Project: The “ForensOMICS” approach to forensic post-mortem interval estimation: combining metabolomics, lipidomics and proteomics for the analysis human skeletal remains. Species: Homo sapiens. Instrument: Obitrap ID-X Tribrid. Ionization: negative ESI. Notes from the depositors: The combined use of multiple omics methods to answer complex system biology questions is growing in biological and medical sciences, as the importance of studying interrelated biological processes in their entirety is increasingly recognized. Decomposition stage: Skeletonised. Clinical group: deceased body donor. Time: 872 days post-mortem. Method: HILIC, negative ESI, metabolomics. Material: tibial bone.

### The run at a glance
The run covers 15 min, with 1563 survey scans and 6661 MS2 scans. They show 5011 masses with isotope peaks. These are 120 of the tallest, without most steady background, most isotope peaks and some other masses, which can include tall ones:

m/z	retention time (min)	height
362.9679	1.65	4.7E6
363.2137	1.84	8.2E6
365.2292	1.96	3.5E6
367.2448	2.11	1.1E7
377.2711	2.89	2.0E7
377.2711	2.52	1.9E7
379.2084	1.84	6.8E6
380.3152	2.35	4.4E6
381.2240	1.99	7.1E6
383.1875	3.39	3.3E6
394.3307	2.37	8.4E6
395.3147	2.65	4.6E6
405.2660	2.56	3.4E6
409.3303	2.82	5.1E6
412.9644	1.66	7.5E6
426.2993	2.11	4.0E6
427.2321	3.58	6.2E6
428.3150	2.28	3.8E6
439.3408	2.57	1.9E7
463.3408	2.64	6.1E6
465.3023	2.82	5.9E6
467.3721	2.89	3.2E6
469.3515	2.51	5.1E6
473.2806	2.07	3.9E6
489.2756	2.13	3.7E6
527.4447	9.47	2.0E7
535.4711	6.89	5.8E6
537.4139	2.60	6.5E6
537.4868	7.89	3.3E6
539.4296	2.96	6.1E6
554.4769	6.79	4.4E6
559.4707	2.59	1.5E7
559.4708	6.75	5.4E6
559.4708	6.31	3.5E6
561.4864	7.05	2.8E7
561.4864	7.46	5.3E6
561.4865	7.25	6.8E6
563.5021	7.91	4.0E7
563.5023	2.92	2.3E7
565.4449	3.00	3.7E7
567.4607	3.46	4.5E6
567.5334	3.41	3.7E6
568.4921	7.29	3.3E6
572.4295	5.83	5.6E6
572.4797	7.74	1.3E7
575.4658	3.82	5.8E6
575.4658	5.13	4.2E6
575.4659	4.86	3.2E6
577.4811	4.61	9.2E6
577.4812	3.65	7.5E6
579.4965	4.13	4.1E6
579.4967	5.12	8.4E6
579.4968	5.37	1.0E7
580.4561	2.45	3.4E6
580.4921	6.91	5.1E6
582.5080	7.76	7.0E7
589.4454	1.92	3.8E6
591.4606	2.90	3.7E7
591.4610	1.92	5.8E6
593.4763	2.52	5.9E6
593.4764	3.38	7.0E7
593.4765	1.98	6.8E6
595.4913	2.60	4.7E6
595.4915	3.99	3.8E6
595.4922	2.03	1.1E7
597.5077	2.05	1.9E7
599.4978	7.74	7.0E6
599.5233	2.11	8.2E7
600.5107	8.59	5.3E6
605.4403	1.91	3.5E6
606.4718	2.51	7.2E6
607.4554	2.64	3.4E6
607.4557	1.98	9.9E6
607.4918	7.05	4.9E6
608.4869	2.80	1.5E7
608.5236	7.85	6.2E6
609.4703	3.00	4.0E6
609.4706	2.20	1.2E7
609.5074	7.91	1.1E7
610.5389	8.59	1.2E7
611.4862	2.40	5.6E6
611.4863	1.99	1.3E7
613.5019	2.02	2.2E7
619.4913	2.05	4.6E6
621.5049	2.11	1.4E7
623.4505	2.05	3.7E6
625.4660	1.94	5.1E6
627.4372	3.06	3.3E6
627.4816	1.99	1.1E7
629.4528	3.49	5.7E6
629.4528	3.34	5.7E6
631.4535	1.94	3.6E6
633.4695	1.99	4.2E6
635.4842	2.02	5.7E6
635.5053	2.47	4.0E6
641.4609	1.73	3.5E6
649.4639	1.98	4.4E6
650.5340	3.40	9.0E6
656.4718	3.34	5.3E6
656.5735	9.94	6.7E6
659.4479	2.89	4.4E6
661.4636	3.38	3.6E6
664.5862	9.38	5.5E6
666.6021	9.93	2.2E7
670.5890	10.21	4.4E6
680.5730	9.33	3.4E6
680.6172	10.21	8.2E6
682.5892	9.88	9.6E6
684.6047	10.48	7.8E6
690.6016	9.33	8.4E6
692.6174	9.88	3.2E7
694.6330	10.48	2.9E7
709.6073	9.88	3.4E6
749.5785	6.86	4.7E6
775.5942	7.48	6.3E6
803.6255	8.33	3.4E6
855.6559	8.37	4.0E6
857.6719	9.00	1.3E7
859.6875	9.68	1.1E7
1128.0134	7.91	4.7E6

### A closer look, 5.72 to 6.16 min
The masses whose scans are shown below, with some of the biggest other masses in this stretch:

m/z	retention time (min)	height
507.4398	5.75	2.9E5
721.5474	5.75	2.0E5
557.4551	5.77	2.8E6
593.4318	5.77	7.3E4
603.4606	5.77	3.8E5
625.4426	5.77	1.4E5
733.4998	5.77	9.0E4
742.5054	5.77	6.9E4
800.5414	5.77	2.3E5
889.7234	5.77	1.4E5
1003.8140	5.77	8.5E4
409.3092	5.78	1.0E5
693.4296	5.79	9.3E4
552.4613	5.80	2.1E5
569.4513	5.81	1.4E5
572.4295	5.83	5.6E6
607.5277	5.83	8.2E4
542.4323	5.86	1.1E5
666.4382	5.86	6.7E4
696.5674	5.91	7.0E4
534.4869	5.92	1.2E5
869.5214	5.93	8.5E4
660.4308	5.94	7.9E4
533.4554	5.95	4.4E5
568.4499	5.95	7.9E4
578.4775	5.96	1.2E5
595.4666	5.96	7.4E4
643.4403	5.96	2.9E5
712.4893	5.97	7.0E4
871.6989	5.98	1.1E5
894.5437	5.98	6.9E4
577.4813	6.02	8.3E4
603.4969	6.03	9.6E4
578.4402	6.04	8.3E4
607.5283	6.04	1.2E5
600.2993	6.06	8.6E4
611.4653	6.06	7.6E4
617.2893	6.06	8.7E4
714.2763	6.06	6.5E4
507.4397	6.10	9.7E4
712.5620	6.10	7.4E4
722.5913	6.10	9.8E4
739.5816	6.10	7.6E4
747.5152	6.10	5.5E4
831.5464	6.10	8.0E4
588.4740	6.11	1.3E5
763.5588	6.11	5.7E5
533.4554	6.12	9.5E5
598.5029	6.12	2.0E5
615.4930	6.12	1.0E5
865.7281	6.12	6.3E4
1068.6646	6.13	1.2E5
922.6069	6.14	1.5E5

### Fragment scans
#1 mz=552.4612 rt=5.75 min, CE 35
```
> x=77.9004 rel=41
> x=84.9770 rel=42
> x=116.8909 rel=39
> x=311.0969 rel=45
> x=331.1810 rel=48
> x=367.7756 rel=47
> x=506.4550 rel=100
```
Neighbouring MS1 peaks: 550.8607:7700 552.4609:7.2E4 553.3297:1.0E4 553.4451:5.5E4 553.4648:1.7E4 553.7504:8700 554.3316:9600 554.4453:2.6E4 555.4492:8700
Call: Best ion formula, uncertain: C33H62NO5-. Much of the strong signal is not assigned to this ion.

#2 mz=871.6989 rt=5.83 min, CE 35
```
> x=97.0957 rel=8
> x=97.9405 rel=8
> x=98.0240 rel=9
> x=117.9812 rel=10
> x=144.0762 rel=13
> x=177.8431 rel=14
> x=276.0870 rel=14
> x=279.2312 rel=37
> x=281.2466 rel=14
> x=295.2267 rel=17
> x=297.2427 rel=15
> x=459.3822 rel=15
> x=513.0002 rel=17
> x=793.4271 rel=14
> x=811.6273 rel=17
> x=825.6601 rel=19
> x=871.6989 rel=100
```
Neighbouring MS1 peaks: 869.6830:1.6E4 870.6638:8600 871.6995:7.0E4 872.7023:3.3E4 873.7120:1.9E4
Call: Precursor loses C2H6O to 825.6601. No confident formula. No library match.

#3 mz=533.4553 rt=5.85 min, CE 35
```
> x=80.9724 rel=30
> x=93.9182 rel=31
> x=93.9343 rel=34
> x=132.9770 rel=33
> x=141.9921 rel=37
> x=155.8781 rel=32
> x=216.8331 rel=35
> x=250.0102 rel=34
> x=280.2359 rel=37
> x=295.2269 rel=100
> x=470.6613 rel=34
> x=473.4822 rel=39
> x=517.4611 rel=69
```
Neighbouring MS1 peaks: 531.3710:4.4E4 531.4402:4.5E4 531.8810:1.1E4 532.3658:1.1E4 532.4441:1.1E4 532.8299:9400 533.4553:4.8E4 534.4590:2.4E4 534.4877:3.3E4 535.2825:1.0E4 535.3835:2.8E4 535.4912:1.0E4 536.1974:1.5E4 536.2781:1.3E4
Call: Ion formula C34H61O4-; adduct and structure open. A better scan would help confirm this. Much of the strong signal is not assigned to this ion.

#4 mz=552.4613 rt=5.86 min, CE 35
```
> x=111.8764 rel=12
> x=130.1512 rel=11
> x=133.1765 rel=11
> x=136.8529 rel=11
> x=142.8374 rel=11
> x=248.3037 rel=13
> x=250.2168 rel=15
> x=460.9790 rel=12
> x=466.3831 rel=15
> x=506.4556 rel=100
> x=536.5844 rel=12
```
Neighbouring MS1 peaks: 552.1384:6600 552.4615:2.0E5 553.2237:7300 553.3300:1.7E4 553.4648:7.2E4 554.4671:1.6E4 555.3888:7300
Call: Best ion formula, uncertain: C33H62NO5-. (p = 0.80).
Assigned peaks:
506.4556: C32H60NO3- (CH2O2 lost)
250.2168: C16H28NO-

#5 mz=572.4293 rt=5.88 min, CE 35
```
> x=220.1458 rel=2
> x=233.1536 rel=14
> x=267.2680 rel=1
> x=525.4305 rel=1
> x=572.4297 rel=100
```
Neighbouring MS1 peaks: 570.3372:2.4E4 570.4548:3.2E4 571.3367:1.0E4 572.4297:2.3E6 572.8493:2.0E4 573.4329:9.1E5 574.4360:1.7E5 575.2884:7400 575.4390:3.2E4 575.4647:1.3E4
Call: Best ion formula, uncertain: C35H58NO5-. (p = 0.52).
Assigned peaks:
572.4297: C35H58NO5- precursor
267.2680: C18H35O-
233.1536: C15H21O2-

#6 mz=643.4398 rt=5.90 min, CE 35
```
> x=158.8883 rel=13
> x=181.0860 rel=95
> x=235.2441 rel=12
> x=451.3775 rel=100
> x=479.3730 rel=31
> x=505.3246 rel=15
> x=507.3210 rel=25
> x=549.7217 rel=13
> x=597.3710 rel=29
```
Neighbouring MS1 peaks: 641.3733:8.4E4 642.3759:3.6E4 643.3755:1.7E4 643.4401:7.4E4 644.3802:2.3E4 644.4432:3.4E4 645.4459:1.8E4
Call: Best ion formula, uncertain: C35H63O10-. (p = 0.61).
Assigned peaks:
479.3730: C29H51O5-
451.3775: C28H51O4-
235.2441: C17H31-
181.0860: C10H13O3-

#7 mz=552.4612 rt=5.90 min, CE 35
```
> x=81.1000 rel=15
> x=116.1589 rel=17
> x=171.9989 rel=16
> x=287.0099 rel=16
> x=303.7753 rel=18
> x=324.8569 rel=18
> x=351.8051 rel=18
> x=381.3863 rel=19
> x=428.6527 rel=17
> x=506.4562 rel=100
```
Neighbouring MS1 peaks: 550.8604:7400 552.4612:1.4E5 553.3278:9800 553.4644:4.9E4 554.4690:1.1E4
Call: Best ion formula, uncertain: C33H62NO5-. Much of the strong signal is not assigned to this ion.

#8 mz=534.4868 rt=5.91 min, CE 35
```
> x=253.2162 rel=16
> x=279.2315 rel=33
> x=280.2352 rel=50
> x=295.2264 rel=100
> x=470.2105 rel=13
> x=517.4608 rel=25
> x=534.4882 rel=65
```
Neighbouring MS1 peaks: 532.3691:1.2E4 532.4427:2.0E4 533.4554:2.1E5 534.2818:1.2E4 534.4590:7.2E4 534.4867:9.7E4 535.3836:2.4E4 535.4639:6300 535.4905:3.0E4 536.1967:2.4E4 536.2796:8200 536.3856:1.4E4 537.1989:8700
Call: Best ion formula, uncertain: C34H64NO3-. A better scan would help confirm this. (p = 0.88).
Assigned peaks:
534.4882: C34H64NO3- precursor
517.4608: C34H61O3- (NH3 lost)
295.2264: C18H31O3-
279.2315: C18H31O2-
253.2162: C16H29O2-

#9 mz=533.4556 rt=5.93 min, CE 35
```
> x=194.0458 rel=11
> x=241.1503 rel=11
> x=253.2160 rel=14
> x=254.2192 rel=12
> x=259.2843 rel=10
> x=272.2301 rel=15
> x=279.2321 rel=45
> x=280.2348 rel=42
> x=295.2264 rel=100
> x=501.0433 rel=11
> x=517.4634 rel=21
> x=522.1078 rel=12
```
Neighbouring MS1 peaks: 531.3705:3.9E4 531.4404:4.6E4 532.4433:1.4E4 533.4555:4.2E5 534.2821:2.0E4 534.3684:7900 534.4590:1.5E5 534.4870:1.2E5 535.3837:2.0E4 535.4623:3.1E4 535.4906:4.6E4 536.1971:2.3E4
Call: Likely FAHFA 18:2/16:0, CCCCCC=CCC=CCCCCCCCC(=O)OC(CCCCCCCC)CCCCCCC(=O)O or a close isomer (C34H62O4, [M-H]-). (p = 0.87). Likely class: Fatty Acyls.
Assigned peaks:
295.2264: C18H31O3-
279.2321: C18H31O2-
253.2160: C16H29O2-

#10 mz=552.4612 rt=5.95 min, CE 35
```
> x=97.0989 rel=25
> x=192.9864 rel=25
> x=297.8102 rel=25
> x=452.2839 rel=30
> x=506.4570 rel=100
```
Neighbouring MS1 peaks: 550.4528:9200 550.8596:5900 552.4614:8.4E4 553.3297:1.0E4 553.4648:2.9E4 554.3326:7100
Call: Ion formula C33H62NO5-; adduct and structure open. Much of the strong signal is not assigned to this ion.

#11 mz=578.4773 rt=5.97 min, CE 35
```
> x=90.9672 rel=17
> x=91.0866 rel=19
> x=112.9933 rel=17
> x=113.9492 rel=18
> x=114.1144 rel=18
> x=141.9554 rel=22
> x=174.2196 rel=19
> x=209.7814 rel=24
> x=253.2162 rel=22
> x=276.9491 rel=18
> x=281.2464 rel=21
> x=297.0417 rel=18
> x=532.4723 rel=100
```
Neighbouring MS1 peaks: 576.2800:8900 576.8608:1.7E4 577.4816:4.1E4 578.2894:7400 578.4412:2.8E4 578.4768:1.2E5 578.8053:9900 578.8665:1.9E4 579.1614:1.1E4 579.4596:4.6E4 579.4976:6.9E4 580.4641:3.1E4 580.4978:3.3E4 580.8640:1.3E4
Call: Best ion formula, uncertain: C35H64NO5-.

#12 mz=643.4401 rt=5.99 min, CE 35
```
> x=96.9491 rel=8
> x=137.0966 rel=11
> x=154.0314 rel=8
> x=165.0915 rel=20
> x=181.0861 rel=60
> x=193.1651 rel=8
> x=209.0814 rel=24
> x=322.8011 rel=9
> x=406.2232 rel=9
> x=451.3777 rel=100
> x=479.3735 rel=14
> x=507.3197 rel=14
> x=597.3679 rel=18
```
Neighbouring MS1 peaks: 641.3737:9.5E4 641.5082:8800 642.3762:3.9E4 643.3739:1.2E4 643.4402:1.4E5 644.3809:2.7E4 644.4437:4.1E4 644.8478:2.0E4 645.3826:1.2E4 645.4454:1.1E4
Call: Best ion formula, uncertain: C35H63O10-. (p = 0.61).
Assigned peaks:
507.3197: C25H47O10-
479.3735: C29H51O5-
451.3777: C28H51O4-
209.0814: C11H13O4-
181.0861: C10H13O3-
165.0915: C10H13O2-
137.0966: C9H13O-

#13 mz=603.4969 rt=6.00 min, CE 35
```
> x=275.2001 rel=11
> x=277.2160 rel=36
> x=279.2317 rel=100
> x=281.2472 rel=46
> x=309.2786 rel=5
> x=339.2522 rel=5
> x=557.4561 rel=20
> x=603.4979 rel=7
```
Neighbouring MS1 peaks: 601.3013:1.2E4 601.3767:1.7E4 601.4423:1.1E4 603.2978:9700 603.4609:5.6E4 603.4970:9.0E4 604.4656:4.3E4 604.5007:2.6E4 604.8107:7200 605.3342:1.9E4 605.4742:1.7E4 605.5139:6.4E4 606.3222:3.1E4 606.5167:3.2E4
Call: Precursor loses C2H6O to 557.4561. Candidate ion formulas, none certain: C38H67O5- 0.80. Assuming C38H67O5-: peaks explained: 557.4561 C36H61O4-, 339.2522 C20H35O4-, 309.2786 C20H37O2-, 281.2472 C18H33O2-, 279.2317 C18H31O2-, 277.2160 C18H29O2-, 275.2001 C18H27O2-. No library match.

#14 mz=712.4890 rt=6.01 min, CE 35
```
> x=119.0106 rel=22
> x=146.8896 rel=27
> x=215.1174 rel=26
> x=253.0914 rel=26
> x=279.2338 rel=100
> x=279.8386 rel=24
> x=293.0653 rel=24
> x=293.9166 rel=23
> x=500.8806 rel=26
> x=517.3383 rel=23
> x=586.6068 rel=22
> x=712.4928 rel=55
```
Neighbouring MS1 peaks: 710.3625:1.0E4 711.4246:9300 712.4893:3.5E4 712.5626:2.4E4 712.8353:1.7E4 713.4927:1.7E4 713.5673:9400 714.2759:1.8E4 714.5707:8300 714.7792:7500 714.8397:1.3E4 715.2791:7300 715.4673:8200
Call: Best ion formula, uncertain: C39H71NO8P-. The spectrum may be mixed.

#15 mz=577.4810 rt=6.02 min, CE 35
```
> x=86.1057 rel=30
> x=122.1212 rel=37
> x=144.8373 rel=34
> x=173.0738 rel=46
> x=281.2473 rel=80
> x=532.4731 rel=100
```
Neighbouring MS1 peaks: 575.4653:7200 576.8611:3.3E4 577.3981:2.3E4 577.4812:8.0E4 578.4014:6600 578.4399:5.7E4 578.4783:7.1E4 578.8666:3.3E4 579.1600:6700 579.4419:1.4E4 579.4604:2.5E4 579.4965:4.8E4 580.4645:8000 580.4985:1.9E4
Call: Ion formula C36H65O5-; adduct and structure open. A better scan would help confirm this. Much of the strong signal is not assigned to this ion.

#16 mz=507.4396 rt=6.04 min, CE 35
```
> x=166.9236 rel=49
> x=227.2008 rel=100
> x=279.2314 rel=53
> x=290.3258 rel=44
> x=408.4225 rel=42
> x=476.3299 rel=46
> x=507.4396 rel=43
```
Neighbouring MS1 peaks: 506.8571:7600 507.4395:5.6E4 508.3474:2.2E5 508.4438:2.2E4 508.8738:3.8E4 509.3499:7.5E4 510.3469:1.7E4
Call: Ion formula C32H59O4-; adduct and structure open. A better scan would help confirm this.

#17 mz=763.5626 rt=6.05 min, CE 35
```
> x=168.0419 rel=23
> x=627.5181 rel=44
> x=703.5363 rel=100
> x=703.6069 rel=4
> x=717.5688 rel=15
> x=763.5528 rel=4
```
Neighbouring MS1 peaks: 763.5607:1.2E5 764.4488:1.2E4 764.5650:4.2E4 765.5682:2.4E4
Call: Likely the lipid SM 34:1;O3 (C39H79N2O7P, [M+HCOO]-). A better scan would help confirm this. (p = 0.72).
Assigned peaks:
763.5528: C40H80N2O9P- precursor
703.5363: C38H76N2O7P- (C2H4O2 lost)
168.0419: C4H11NO4P-

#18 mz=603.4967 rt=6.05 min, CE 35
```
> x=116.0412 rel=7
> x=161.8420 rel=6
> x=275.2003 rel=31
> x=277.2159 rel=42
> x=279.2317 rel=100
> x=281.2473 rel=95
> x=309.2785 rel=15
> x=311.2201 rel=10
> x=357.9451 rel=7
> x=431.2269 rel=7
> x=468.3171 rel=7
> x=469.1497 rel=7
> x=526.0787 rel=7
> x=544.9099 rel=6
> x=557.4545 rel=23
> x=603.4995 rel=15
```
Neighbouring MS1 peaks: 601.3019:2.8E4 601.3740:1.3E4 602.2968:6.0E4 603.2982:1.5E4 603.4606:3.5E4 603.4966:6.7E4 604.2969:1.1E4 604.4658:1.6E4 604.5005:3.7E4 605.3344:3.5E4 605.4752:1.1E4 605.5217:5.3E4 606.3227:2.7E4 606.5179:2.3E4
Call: C36H68NaO5-; most likely C36H70O5 as [M+Na-2H]-. No structure assigned. This ion alone may not settle the call. (p = 0.88).
Assigned peaks:
603.4995: C36H68NaO5- precursor
557.4545: C34H62NaO4- (C2H6O lost)

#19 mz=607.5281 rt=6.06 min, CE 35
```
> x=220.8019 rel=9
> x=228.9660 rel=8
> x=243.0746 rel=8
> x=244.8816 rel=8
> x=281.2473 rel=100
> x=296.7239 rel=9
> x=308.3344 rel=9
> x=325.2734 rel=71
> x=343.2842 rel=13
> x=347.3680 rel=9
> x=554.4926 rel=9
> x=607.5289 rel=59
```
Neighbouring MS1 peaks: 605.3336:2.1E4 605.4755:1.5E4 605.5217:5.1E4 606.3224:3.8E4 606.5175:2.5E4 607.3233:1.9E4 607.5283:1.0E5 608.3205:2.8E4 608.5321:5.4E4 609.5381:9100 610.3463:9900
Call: Best ion formula, uncertain: C38H71O5-. (p = 0.71).
Assigned peaks:
607.5289: C38H71O5- precursor
347.3680: C25H47-
343.2842: C20H39O4-
325.2734: C20H37O3-
281.2473: C18H33O2-

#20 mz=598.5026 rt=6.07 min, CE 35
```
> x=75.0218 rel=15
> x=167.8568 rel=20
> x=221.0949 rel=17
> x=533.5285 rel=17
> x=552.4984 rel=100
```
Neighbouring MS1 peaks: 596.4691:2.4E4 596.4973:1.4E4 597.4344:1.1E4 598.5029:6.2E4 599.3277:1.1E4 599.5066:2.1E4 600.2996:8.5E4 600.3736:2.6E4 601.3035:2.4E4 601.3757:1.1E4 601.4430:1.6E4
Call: Best ion formula, uncertain: C35H68NO6-. (p = 0.76).
Assigned peaks:
552.4984: C34H66NO4- (CH2O2 lost)

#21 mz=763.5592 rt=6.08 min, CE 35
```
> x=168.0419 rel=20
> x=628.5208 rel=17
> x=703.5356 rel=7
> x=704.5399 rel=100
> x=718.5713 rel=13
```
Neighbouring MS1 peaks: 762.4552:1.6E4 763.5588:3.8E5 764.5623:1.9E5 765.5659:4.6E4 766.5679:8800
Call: Likely the lipid SM 34:1;O3 (C39H79N2O7P, [M+HCOO]-). (p = 0.77).
Assigned peaks:
703.5356: C38H76N2O7P- (C2H4O2 lost)
168.0419: C4H11NO4P-

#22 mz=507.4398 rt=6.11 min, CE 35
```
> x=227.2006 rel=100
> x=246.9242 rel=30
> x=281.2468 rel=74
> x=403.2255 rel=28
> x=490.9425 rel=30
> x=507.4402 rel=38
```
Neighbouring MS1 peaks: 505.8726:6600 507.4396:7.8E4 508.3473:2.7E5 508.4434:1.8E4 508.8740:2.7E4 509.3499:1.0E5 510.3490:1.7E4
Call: C32H59O4-; most likely C32H60O4 as [M-H]-. No structure assigned. (p = 0.72).
Assigned peaks:
507.4402: C32H59O4- precursor
281.2468: C18H33O2-
227.2006: C14H27O2-
Ranked candidates for C32H60O4 [M-H]-:
7-[(Z)-octadec-9-enoyl]oxytetradecanoic acid, CCCCCCCCC=CCCCCCCCC(=O)OC(CCCCCCC)CCCCCC(=O)O, p=18%
5-[(Z)-octadec-9-enoyl]oxytetradecanoic acid, CCCCCCCCC=CCCCCCCCC(=O)OC(CCCCCCCCC)CCCC(=O)O, p=9%
9-[(Z)-octadec-9-enoyl]oxytetradecanoic acid, CCCCCCCCC=CCCCCCCCC(=O)OC(CCCCC)CCCCCCCC(=O)O, p=7%
8-[(Z)-octadec-9-enoyl]oxytetradecanoic acid, CCCCCCCCC=CCCCCCCCC(=O)OC(CCCCCC)CCCCCCC(=O)O, p=6%
3-[(Z)-octadec-9-enoyl]oxytetradecanoic acid, CCCCCCCCC=CCCCCCCCC(=O)OC(CCCCCCCCCCC)CC(=O)O, p=5%
something else, p=55%

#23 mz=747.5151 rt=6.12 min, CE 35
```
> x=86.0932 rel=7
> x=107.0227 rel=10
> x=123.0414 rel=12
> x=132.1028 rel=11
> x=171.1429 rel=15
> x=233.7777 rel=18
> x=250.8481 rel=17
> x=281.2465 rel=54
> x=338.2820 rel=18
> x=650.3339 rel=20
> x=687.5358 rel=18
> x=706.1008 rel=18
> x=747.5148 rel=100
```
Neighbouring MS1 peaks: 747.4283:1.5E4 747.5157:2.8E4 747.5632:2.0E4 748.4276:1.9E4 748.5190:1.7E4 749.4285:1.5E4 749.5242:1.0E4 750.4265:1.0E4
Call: Ion formula C40H76O10P-; adduct and structure open. A better scan would help confirm this. The spectrum may be mixed.

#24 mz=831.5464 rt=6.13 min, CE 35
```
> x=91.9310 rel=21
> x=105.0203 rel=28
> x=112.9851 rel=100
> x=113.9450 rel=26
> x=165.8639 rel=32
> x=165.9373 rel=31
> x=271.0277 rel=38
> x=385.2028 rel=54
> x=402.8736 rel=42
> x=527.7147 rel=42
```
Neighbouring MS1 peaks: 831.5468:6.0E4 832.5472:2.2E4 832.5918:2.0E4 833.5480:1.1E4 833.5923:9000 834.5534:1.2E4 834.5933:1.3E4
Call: Appears at about the same time as scan 17, and together they fit one molecule, C39H79N2O7P, as [M+HCOO]- there and [M+HCOO+HCOONa]- here. That would make the ion C41H81N2NaO11P-.

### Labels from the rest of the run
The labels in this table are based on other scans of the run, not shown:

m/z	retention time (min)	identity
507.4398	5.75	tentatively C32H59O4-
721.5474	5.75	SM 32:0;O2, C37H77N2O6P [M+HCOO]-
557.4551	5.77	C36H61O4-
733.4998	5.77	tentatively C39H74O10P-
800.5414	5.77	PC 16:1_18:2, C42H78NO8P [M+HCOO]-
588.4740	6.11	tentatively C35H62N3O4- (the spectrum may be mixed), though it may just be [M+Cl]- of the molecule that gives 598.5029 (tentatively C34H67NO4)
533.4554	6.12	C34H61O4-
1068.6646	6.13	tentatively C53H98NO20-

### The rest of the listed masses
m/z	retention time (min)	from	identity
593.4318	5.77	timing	probably [M+Cl]- of the molecule that gives 557.4551 (C36H62O4)
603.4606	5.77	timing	probably [M+HCOO]- of the molecule that gives 557.4551 (C36H62O4)
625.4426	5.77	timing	probably [M-H+HCOONa]- of the molecule that gives 557.4551 (C36H62O4)
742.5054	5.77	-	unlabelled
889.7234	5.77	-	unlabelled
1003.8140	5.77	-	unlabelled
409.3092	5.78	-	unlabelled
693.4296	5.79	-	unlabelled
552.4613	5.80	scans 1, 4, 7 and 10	tentatively C33H62NO5- (the spectrum may be mixed)
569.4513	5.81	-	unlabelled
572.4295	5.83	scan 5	tentatively C35H58NO5-
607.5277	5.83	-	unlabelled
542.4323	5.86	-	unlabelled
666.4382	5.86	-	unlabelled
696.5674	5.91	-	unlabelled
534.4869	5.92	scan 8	tentatively C34H64NO3-
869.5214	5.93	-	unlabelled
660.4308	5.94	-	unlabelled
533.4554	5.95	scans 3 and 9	likely FAHFA 18:2/16:0 or an isomer, C34H62O4 [M-H]-
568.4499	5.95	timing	probably [M+Cl]- of the molecule that gives 578.4775 (tentatively C34H63NO3)
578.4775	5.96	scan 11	tentatively C35H64NO5-, which with 568.4499 and 595.4666 fits [M+HCOO]- of C34H63NO3
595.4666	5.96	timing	probably [M+NO3]- of the molecule that gives 578.4775 (tentatively C34H63NO3)
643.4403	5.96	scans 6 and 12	tentatively C35H63O10-
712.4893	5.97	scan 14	tentatively C39H71NO8P- (the spectrum may be mixed)
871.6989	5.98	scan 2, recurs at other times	unlabelled (perhaps background, or a peak's tail)
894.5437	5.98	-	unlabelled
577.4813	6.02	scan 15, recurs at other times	probably C36H65O5- (the spectrum may be mixed) (perhaps background, or a peak's tail)
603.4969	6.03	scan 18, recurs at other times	probably C36H70O5 [M+Na-2H]- (perhaps background, or a peak's tail)
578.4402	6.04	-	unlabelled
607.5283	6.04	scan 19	tentatively C38H71O5-
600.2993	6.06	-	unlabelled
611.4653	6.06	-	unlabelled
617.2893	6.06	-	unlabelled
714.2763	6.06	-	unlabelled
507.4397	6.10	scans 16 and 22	probably C32H60O4 [M-H]-
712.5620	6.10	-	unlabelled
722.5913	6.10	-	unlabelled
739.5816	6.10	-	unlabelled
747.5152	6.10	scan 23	probably C40H76O10P- (the spectrum may be mixed)
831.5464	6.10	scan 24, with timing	probably [M+HCOO+HCOONa]- of the molecule that gives 763.5588 (likely SM 34:1;O3)
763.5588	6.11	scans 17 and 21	likely SM 34:1;O3, C39H79N2O7P [M+HCOO]-
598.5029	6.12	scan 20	tentatively C35H68NO6-, which with 615.4930 fits [M+HCOO]- of C34H67NO4
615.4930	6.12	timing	probably [M+NO3]- of the molecule that gives 598.5029 (tentatively C34H67NO4)
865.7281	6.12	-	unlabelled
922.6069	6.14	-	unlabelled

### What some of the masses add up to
- At 5.77 min, 4 masses probably come from one molecule, C36H62O4: 557.4551 [M-H]-, 603.4606 [M+HCOO]-, 593.4318 [M+Cl]- and 625.4426 [M-H+HCOONa]-.
- At 5.96 min, 3 masses probably come from one molecule, C34H63NO3: 578.4775 [M+HCOO]-, 568.4499 [M+Cl]- and 595.4666 [M+NO3]-.
- At 6.11 min, 2 masses probably come from one molecule, likely SM 34:1;O3 (C39H79N2O7P): 763.5588 [M+HCOO]- and 831.5464 [M+HCOO+HCOONa]-.
- At 6.12 min, 2 masses probably come from one molecule, C34H67NO4: 598.5029 [M+HCOO]- and 615.4930 [M+NO3]-.